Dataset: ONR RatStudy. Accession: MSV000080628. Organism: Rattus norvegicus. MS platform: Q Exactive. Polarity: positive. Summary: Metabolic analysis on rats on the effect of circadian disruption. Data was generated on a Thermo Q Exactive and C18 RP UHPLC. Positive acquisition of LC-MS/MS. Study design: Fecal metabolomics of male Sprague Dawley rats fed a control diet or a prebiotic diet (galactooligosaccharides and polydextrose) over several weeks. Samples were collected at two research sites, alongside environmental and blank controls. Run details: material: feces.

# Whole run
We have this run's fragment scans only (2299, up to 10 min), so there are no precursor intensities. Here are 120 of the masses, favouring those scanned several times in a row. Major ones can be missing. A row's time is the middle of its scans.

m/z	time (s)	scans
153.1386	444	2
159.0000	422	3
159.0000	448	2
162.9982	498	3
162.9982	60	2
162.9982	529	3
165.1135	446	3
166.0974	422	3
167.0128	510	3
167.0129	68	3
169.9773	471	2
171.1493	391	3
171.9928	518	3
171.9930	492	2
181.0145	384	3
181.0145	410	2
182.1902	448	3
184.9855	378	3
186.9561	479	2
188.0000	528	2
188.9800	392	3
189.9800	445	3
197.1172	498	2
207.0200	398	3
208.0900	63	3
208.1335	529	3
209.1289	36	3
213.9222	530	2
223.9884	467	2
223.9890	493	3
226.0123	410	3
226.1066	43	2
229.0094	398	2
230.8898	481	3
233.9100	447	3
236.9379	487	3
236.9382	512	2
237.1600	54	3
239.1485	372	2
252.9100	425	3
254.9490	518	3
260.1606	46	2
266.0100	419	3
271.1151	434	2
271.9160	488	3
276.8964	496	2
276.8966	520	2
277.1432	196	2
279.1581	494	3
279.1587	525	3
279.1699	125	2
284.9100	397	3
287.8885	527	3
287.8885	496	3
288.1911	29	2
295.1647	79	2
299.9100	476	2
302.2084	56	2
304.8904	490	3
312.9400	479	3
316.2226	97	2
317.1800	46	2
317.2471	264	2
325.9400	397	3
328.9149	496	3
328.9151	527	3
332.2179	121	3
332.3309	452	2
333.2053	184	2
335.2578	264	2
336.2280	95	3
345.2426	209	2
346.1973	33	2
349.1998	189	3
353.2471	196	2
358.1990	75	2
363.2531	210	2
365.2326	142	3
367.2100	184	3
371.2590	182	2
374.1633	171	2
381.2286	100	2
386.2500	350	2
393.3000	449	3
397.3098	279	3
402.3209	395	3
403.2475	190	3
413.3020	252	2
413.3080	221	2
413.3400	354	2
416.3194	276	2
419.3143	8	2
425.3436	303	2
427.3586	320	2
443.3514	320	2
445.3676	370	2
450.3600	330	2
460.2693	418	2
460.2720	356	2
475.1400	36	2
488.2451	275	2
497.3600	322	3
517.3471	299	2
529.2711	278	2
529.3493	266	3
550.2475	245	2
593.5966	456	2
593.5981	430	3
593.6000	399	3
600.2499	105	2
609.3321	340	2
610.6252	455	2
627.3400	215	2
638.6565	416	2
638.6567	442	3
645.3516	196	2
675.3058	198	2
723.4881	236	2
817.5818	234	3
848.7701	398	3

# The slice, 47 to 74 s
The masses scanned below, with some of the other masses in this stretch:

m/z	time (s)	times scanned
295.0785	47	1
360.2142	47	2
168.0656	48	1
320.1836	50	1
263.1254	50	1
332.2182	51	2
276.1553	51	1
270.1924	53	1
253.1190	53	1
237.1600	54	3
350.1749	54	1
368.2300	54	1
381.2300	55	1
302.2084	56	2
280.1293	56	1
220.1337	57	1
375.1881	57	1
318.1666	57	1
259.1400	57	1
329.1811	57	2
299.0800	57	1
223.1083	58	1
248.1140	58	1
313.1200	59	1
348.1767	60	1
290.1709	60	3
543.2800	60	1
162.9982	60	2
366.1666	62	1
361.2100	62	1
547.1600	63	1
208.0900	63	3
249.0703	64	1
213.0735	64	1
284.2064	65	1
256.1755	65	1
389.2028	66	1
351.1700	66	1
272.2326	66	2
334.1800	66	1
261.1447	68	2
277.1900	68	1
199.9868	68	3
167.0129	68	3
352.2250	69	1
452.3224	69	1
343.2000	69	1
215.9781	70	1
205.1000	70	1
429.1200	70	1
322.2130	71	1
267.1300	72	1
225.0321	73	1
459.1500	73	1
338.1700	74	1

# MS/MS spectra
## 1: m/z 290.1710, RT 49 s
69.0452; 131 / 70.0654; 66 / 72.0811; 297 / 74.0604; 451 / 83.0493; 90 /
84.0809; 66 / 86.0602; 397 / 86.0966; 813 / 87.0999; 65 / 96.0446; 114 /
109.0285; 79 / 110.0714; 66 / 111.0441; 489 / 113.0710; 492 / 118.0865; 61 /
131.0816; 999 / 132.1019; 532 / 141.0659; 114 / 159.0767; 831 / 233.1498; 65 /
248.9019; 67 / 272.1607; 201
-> Likely formula C12H23N3O5 ([M+H]+, ion C12H24N3O5+). Class: Carboxylic acids and derivatives.
Peaks: 69.0452 C3H5N2+; 70.0654 C4H8N+; 72.0811 C4H10N+; 74.0604 C3H8NO+; 83.0493 C5H7O+; 84.0809 C5H10N+; 86.0602 C4H8NO+; 86.0966 C5H12N+; 96.0446 C5H6NO+; 109.0285 C6H5O2+; 110.0714 C5H8N3+; 111.0441 C6H7O2+; 113.0710 C5H9N2O+; 118.0865 C5H12NO2+; 131.0816 C5H11N2O2+; 132.1019 C6H14NO2+; 141.0659 C6H9N2O2+; 159.0767 C6H11N2O3+; 233.1498 C10H21N2O4+ (C2H3NO lost); 272.1607 C12H22N3O4+ (H2O lost)
Candidates for C12H23N3O5 [M+H]+, with the chance of each: Gly-Thr-Leu, CC(C)CC(NC(=O)C(NC(=O)CN)C(C)O)C(=O)O 0.12; Ser-Ala-Leu, CC(C)CC(NC(=O)C(C)NC(=O)C(N)CO)C(=O)O 0.03; not listed 0.85

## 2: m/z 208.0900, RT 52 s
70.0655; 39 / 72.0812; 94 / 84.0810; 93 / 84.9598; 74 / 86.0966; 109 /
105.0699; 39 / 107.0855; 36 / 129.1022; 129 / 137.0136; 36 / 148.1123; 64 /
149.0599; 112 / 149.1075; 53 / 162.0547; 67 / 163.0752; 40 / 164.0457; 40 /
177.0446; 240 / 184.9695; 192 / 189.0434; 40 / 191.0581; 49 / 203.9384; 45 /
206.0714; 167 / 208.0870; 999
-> By mass alone: 149.1075 C9H13N2+, 148.1123 C10H14N+, 107.0855 C8H11+, 105.0699 C8H9+, 70.0655 C4H8N+. No formula scored well. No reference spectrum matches.

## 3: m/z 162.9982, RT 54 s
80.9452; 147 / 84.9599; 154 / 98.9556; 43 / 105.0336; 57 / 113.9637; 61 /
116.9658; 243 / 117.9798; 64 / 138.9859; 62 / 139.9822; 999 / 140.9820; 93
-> Reads as inorganic or metal-containing ion.

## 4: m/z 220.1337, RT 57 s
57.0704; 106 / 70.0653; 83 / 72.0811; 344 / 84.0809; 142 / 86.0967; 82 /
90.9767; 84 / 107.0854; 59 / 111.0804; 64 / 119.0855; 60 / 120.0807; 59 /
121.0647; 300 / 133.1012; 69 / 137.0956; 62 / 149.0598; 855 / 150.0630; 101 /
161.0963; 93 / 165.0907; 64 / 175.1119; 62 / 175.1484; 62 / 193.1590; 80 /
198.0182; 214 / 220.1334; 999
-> Likely formula C13H17NO2 ([M+H]+, ion C13H18NO2+).
Peaks: 57.0704 C4H9+; 70.0653 C4H8N+; 72.0811 C4H10N+; 84.0809 C5H10N+; 86.0967 C5H12N+; 107.0854 C8H11+; 111.0804 C7H11O+; 119.0855 C9H11+; 120.0807 C8H10N+; 121.0647 C8H9O+ (C5H9NO lost); 133.1012 C10H13+ (C3H5NO2 lost); 137.0956 C9H13O+ (C4H5NO lost); 149.0598 C9H9O2+ (C4H9N lost); 161.0963 C11H13O+ (C2H5NO lost); 165.0907 C10H13O2+ (C3H5N lost); 175.1119 C12H15O+ (CH3NO lost); 220.1334 C13H18NO2+ (precursor)
Candidates for C13H17NO2 [M+H]+, with the chance of each: 1-[4-hydroxy-3-(pyrrolidin-1-ylmethyl)phenyl]ethanone, CC(=O)c1ccc(O)c(CN2CCCC2)c1 0.07; methyl 4-(pyrrolidin-1-ylmethyl)benzoate, COC(=O)c1ccc(CN2CCCC2)cc1 0.03; not listed 0.90

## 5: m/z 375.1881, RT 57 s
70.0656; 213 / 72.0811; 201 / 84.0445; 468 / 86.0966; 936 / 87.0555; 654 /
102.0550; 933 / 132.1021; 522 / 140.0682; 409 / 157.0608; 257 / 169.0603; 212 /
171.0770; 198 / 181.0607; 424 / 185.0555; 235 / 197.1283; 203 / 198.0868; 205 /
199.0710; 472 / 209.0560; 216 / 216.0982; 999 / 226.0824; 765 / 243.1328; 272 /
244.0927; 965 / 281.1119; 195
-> Tentatively Asn-Glu-Ile, CCC(C)C(NC(=O)C(CCC(=O)O)NC(=O)C(N)CC(N)=O)C(=O)O or a related isomer (C15H26N4O7, [M+H]+). Class: Polypeptides.
Peaks: 70.0656 C4H8N+; 72.0811 C4H10N+; 84.0445 C4H6NO+; 86.0966 C5H12N+; 87.0555 C3H7N2O+; 102.0550 C4H8NO2+; 132.1021 C6H14NO2+; 157.0608 C6H9N2O3+; 169.0603 C7H9N2O3+; 171.0770 C7H11N2O3+; 181.0607 C8H9N2O3+; 185.0555 C7H9N2O4+; 197.1283 C10H17N2O2+; 198.0868 C8H12N3O3+; 199.0710 C8H11N2O4+; 216.0982 C8H14N3O4+; 226.0824 C9H12N3O4+; 243.1328 C11H19N2O4+; 244.0927 C9H14N3O5+; 281.1119 C13H17N2O5+
Candidates for C15H26N4O7 [M+H]+, with the chance of each: Asn-Glu-Ile, CCC(C)C(NC(=O)C(CCC(=O)O)NC(=O)C(N)CC(N)=O)C(=O)O 0.34; Asn-Glu-Leu, CC(C)CC(NC(=O)C(CCC(=O)O)NC(=O)C(N)CC(N)=O)C(=O)O 0.03; not listed 0.63

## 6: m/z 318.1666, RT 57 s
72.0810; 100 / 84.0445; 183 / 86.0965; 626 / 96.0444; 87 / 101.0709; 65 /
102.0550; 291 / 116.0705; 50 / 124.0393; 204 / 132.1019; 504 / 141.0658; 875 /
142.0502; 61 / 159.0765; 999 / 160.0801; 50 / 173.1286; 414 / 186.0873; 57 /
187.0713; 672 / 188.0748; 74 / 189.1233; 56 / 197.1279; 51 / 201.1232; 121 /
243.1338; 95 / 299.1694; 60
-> Tentatively Gly-Glu-Leu, CC(C)CC(NC(=O)C(CCC(=O)O)NC(=O)CN)C(=O)O or a related isomer (C13H23N3O6, [M+H]+). Class: Carboxylic acids and derivatives.
Peaks: 72.0810 C4H10N+; 84.0445 C4H6NO+; 86.0965 C5H12N+; 96.0444 C5H6NO+; 101.0709 C4H9N2O+; 102.0550 C4H8NO2+; 116.0705 C5H10NO2+; 124.0393 C6H6NO2+; 132.1019 C6H14NO2+; 141.0658 C6H9N2O2+; 142.0502 C6H8NO3+; 159.0765 C6H11N2O3+; 173.1286 C8H17N2O2+; 186.0873 C7H12N3O3+; 187.0713 C7H11N2O4+; 189.1233 C8H17N2O3+; 197.1279 C10H17N2O2+; 201.1232 C9H17N2O3+; 243.1338 C11H19N2O4+ (C2H5NO2 lost)
Candidates for C13H23N3O6 [M+H]+, with the chance of each: Gly-Glu-Leu, CC(C)CC(NC(=O)C(CCC(=O)O)NC(=O)CN)C(=O)O 0.33; Gly-Glu-Ile, CCC(C)C(NC(=O)C(CCC(=O)O)NC(=O)CN)C(=O)O 0.09; not listed 0.58

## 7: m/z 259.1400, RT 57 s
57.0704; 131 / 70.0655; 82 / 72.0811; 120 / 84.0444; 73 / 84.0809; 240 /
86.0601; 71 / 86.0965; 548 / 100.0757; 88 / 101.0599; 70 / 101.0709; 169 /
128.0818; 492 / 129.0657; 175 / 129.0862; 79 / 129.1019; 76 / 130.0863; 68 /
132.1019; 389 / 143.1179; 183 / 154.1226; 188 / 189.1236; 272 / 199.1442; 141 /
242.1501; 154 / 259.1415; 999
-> By mass alone: 129.0657 C5H9N2O2+, 101.0709 C4H9N2O+, 101.0599 C5H9O2+, 86.0965 C5H12N+, 86.0601 C4H8NO+, 84.0809 C5H10N+, 84.0444 C4H6NO+, 72.0811 C4H10N+, 70.0655 C4H8N+, 57.0704 C4H9+. Candidate ion formulas, none certain: C10H19N4O4+, score 0.28. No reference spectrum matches.

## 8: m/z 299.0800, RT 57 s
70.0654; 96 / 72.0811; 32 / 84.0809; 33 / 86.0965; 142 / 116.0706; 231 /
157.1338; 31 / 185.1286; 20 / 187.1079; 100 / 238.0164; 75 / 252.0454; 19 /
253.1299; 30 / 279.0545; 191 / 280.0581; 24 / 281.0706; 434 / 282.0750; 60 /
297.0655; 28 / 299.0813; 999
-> Precursor loses H2O to 281.0706. By mass alone: 116.0706 C5H10NO2+, 86.0965 C5H12N+, 84.0809 C5H10N+, 72.0811 C4H10N+, 70.0654 C4H8N+. Candidate ion formulas, none certain: C11H15N4O4S+, score 0.17. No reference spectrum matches.

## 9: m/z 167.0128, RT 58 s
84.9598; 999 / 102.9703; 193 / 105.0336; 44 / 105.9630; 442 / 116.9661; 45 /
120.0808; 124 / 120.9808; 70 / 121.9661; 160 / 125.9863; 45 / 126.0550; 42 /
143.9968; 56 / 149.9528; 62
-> Reads as inorganic or metal-containing ion.

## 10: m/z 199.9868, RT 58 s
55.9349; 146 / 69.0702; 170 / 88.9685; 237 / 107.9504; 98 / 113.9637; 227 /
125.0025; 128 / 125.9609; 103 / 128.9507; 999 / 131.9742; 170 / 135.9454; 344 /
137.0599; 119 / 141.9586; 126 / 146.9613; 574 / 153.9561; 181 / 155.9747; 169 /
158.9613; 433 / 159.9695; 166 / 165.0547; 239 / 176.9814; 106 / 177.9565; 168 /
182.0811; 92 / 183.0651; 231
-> Reads as inorganic or metal-containing ion.

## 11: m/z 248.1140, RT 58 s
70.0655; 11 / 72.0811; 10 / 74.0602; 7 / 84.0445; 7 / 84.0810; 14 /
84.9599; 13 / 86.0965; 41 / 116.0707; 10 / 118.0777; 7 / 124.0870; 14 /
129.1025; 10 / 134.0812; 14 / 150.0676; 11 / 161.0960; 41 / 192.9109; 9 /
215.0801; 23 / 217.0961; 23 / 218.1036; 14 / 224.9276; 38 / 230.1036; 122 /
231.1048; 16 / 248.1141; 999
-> Precursor loses H2O to 230.1036, CH2O to 218.1036. By mass alone: 134.0812 C5H12NO3+, 129.1025 C6H13N2O+, 116.0707 C5H10NO2+, 86.0965 C5H12N+, 84.0810 C5H10N+, 84.0445 C4H6NO+, 74.0602 C3H8NO+, 72.0811 C4H10N+, 70.0655 C4H8N+. No formula scored well. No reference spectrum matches.

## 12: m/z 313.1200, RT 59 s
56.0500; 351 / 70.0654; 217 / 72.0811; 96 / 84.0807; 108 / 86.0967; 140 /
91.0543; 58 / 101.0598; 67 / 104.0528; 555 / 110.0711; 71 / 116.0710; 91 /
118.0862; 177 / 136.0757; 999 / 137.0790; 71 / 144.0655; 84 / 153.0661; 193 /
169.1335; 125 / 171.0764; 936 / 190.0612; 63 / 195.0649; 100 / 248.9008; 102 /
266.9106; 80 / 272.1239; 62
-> Tentatively Methionyl-tyrosine, CSCCC(N)C(=O)NC(Cc1ccc(O)cc1)C(=O)O or a related isomer (C14H20N2O4S, [M+H]+). Class: Carboxylic acids and derivatives.
Peaks: 56.0500 C3H6N+; 70.0654 C4H8N+; 72.0811 C4H10N+; 84.0807 C5H10N+; 86.0967 C5H12N+; 91.0543 C7H7+; 101.0598 C5H9O2+; 104.0528 C4H10NS+; 116.0710 C5H10NO2+; 118.0862 C5H12NO2+; 136.0757 C8H10NO+; 144.0655 C6H10NO3+; 153.0661 C7H9N2O2+; 169.1335 C9H17N2O+; 171.0764 C7H11N2O3+; 195.0649 C10H11O4+

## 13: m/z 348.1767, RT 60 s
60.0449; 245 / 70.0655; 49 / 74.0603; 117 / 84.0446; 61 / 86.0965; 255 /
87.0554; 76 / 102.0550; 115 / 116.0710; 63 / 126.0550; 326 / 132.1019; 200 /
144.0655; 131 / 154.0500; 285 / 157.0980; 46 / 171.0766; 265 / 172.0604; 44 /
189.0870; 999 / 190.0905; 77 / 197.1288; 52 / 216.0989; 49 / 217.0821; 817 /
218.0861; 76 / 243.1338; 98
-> Likely formula C14H25N3O7 ([M+H]+, ion C14H26N3O7+). Class: Carboxylic acids and derivatives.
Peaks: 60.0449 C2H6NO+; 70.0655 C4H8N+; 74.0603 C3H8NO+; 84.0446 C4H6NO+; 86.0965 C5H12N+; 87.0554 C3H7N2O+; 102.0550 C4H8NO2+; 116.0710 C5H10NO2+; 126.0550 C6H8NO2+; 132.1019 C6H14NO2+; 144.0655 C6H10NO3+; 154.0500 C7H8NO3+; 157.0980 C7H13N2O2+; 171.0766 C7H11N2O3+; 172.0604 C7H10NO4+; 189.0870 C7H13N2O4+; 197.1288 C10H17N2O2+; 216.0989 C8H14N3O4+; 217.0821 C8H13N2O5+; 243.1338 C11H19N2O4+
Candidates for C14H25N3O7 [M+H]+, with the chance of each: Ser-Glu-Leu, CC(C)CC(NC(=O)C(CCC(=O)O)NC(=O)C(N)CO)C(=O)O 0.24; Ser-Glu-Ile, CCC(C)C(NC(=O)C(CCC(=O)O)NC(=O)C(N)CO)C(=O)O 0.07; not listed 0.69

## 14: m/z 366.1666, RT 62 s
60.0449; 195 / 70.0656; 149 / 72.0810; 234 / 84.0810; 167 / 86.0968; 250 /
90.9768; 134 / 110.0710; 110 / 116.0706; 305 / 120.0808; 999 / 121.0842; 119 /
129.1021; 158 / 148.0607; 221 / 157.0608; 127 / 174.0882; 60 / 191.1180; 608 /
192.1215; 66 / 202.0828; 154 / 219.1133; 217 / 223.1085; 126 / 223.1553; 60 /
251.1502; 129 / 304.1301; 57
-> Tentatively Ala-Phe-Glu, CC(N)C(=O)NC(Cc1ccccc1)C(=O)NC(CCC(=O)O)C(=O)O or a related isomer (C17H23N3O6, [M+H]+).
Peaks: 60.0449 C2H6NO+; 70.0656 C4H8N+; 72.0810 C4H10N+; 84.0810 C5H10N+; 86.0968 C5H12N+; 110.0710 C5H8N3+; 116.0706 C5H10NO2+; 120.0808 C8H10N+; 129.1021 C6H13N2O+; 148.0607 C5H10NO4+; 157.0608 C6H9N2O3+; 174.0882 C6H12N3O3+; 191.1180 C11H15N2O+; 202.0828 C7H12N3O4+; 219.1133 C12H15N2O2+; 223.1085 C11H15N2O3+; 304.1301 C15H18N3O4+ (C2H6O2 lost)
Candidates for C17H23N3O6 [M+H]+, with the chance of each: Ala-Phe-Glu, CC(N)C(=O)NC(Cc1ccccc1)C(=O)NC(CCC(=O)O)C(=O)O 0.09; Phe-Ala-Glu, CC(NC(=O)C(N)Cc1ccccc1)C(=O)NC(CCC(=O)O)C(=O)O 0.08; not listed 0.83

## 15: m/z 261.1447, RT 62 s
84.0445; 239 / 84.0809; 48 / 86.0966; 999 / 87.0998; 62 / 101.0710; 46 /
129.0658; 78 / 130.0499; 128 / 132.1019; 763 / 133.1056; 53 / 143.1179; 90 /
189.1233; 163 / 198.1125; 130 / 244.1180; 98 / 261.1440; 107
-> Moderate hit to gamma-Glutamylleucine, O=C(O)C(CC(C)C)N=C(O)CCC(N)C(=O)O; C11H20N2O5 as [M+H]+. The formula is firmer than the structure. Compound class: Carboxylic acids and derivatives.
Peaks: 84.0445 C4H6NO+; 86.0966 C5H12N+; 130.0499 C5H8NO3+; 132.1019 C6H14NO2+; 198.1125 C10H16NO3+ (CH5NO2 lost); 244.1180 C11H18NO5+ (NH3 lost); 261.1440 C11H21N2O5+ (precursor)

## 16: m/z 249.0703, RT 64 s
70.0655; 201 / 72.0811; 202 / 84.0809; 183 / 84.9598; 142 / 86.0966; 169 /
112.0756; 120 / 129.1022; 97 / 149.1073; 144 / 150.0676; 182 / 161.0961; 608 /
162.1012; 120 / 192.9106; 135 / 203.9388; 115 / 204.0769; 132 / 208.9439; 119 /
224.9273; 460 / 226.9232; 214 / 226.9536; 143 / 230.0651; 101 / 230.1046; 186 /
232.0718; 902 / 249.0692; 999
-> By mass alone: 84.0809 C5H10N+, 70.0655 C4H8N+. No formula scored well. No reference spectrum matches.

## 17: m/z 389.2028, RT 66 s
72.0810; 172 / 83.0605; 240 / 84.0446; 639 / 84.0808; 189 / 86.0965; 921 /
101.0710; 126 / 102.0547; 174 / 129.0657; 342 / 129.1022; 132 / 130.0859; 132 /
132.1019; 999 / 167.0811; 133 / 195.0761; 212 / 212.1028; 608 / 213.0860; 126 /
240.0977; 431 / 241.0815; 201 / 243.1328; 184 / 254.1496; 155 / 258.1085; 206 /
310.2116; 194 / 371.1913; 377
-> Likely formula C16H28N4O7 ([M+H]+, ion C16H29N4O7+).
Peaks: 72.0810 C4H10N+; 83.0605 C4H7N2+; 84.0446 C4H6NO+; 84.0808 C5H10N+; 86.0965 C5H12N+; 101.0710 C4H9N2O+; 102.0547 C4H8NO2+; 129.0657 C5H9N2O2+; 129.1022 C6H13N2O+; 130.0859 C6H12NO2+; 132.1019 C6H14NO2+; 167.0811 C8H11N2O2+; 195.0761 C9H11N2O3+; 212.1028 C9H14N3O3+; 213.0860 C9H13N2O4+; 240.0977 C10H14N3O4+; 241.0815 C10H13N2O5+; 243.1328 C11H19N2O4+; 254.1496 C12H20N3O3+; 258.1085 C10H16N3O5+; 371.1913 C16H27N4O6+ (H2O lost)
Candidates for C16H28N4O7 [M+H]+, with the chance of each: Gln-Glu-Leu, CC(C)CC(NC(=O)C(CCC(=O)O)NC(=O)C(N)CCC(N)=O)C(=O)O 0.34; Gln-Glu-Ile, CCC(C)C(NC(=O)C(CCC(=O)O)NC(=O)C(N)CCC(N)=O)C(=O)O 0.09; Glu-Gln-Leu, CC(C)CC(NC(=O)C(CCC(N)=O)NC(=O)C(N)CCC(=O)O)C(=O)O 0.08; not listed 0.49

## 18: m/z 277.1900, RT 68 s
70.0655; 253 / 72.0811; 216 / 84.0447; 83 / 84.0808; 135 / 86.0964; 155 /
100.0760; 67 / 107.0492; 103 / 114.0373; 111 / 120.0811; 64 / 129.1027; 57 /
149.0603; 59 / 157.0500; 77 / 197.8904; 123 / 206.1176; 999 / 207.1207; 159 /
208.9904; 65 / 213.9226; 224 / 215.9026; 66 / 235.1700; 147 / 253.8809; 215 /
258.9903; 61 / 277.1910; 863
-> Ion formula probably C16H25N2O2+.
Peaks: 70.0655 C4H8N+; 72.0811 C4H10N+; 84.0447 C4H6NO+; 84.0808 C5H10N+; 86.0964 C5H12N+; 100.0760 C5H10NO+; 107.0492 C7H7O+; 120.0811 C8H10N+; 129.1027 C6H13N2O+; 149.0603 C9H9O2+; 206.1176 C12H16NO2+ (C4H9N lost); 235.1700 C15H23O2+ (CH2N2 lost); 277.1910 C16H25N2O2+ (precursor)

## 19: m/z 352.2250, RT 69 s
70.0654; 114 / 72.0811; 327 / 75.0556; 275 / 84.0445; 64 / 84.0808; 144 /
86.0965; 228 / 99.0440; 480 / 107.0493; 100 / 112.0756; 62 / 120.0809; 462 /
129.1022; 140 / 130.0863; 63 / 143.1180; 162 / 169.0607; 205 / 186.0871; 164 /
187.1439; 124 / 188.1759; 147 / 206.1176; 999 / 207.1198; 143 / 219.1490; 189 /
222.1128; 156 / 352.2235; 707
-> By mass alone: 169.0607 C7H9N2O3+, 120.0809 C8H10N+, 86.0965 C5H12N+, 84.0808 C5H10N+, 84.0445 C4H6NO+, 75.0556 C2H7N2O+, 72.0811 C4H10N+, 70.0654 C4H8N+. Candidate ion formulas, none certain: C18H30N3O4+, score 0.48; C23H30NO2+, score 0.34. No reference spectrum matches.

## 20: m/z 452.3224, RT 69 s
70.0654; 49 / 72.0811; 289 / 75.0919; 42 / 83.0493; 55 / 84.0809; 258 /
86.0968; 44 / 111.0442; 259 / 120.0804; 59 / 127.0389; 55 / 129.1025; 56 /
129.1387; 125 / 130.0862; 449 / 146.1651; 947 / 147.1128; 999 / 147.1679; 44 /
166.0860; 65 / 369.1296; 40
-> By mass alone: 147.1128 C6H15N2O2+, 146.1651 C7H20N3+, 129.1387 C7H17N2+, 129.1025 C6H13N2O+, 120.0804 C8H10N+, 84.0809 C5H10N+, 83.0493 C5H7O+, 72.0811 C4H10N+. Candidate ion formulas, none certain: C23H42N5O4+, score 0.13. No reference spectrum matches.

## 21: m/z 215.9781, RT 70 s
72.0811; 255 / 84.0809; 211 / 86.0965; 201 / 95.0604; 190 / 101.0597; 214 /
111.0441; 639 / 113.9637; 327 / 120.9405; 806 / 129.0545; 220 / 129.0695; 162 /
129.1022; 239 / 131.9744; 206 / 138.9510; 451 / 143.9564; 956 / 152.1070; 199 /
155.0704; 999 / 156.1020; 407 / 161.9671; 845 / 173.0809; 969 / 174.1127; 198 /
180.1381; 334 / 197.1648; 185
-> No formula scored well. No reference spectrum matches.

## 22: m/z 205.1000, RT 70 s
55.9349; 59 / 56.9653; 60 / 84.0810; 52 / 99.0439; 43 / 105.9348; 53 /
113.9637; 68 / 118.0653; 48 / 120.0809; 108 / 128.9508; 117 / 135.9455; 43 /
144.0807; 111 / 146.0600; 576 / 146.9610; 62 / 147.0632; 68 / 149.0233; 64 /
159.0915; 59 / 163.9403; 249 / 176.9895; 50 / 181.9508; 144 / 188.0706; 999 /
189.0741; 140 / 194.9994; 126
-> By mass alone: 84.0810 C5H10N+. No formula scored well. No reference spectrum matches.

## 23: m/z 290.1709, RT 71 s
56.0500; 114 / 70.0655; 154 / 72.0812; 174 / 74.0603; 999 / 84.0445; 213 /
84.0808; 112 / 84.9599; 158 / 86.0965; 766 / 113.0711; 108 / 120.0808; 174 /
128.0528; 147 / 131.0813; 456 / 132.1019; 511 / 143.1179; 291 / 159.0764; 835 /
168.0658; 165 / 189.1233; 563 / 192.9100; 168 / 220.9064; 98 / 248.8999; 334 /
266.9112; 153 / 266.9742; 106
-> Likely formula C12H23N3O5 ([M+H]+, ion C12H24N3O5+).
Peaks: 56.0500 C3H6N+; 70.0655 C4H8N+; 72.0812 C4H10N+; 74.0603 C3H8NO+; 84.0445 C4H6NO+; 84.0808 C5H10N+; 86.0965 C5H12N+; 113.0711 C5H9N2O+; 120.0808 C8H10N+; 131.0813 C5H11N2O2+; 132.1019 C6H14NO2+; 143.1179 C7H15N2O+; 159.0764 C6H11N2O3+; 189.1233 C8H17N2O3+

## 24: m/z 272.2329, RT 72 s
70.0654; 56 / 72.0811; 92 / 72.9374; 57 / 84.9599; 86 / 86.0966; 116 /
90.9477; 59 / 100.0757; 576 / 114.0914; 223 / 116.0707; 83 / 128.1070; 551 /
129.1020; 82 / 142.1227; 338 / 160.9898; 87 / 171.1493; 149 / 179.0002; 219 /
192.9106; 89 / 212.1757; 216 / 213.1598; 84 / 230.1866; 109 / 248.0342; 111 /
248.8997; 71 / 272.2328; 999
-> Composition C14H30N3O2+; not identified further.
Peaks: 70.0654 C4H8N+; 72.0811 C4H10N+; 86.0966 C5H12N+; 100.0757 C5H10NO+; 114.0914 C6H12NO+; 116.0707 C5H10NO2+; 128.1070 C7H14NO+; 129.1020 C6H13N2O+; 142.1227 C8H16NO+; 171.1493 C9H19N2O+; 212.1757 C11H22N3O+ (C3H8O lost); 213.1598 C11H21N2O2+ (C3H9N lost); 230.1866 C11H24N3O2+ (C3H6 lost); 272.2328 C14H30N3O2+ (precursor)

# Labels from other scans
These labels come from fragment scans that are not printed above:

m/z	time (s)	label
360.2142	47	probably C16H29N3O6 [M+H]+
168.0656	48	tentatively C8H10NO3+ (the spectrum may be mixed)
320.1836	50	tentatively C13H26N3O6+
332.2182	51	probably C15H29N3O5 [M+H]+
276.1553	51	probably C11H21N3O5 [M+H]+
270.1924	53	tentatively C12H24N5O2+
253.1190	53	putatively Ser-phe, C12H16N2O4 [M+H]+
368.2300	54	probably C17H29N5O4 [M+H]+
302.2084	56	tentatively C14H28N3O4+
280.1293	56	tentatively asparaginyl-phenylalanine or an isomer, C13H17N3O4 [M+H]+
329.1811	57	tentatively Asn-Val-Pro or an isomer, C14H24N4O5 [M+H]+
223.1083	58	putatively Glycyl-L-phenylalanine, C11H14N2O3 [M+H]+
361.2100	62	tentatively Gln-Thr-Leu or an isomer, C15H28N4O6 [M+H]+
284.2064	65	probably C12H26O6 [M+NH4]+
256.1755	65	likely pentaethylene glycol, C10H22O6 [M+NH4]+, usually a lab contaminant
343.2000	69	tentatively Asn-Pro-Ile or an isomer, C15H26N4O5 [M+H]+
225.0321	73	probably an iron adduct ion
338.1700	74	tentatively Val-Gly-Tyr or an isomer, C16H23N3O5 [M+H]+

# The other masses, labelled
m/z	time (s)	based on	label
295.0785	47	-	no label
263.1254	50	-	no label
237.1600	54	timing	probably [M+NH4]+ of the molecule that gives 220.1337 (C13H17NO2)
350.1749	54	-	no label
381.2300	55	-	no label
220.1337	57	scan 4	probably C13H17NO2 [M+H]+
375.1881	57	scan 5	tentatively Asn-Glu-Ile or an isomer, C15H26N4O7 [M+H]+
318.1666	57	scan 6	tentatively Gly-Glu-Leu or an isomer, C13H23N3O6 [M+H]+
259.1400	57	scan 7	no label
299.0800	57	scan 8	no label
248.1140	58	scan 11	no label
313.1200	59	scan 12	tentatively Methionyl-tyrosine or an isomer, C14H20N2O4S [M+H]+
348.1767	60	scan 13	probably C14H25N3O7 [M+H]+
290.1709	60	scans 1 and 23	probably C12H23N3O5 [M+H]+
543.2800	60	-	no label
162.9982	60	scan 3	probably an inorganic or metal-containing ion
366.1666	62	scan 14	tentatively Ala-Phe-Glu or an isomer, C17H23N3O6 [M+H]+
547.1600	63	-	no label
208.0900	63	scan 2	no label
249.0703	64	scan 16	no label
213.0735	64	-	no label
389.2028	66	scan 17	probably C16H28N4O7 [M+H]+
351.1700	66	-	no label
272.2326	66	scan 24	C14H30N3O2+
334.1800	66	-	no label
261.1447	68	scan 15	tentatively gamma-Glutamylleucine or an isomer, C11H20N2O5 [M+H]+
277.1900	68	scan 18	tentatively C16H25N2O2+
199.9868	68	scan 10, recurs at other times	probably an inorganic or metal-containing ion (perhaps background, or a peak's tail)
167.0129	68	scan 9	probably an inorganic or metal-containing ion
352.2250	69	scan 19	no label
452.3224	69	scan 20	no label
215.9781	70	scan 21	no label
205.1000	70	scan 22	no label
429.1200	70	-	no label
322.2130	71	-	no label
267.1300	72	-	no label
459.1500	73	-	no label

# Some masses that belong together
- At 57 s, 2 masses probably come from one molecule, C13H17NO2: 220.1337 [M+H]+ and 237.1600 [M+NH4]+.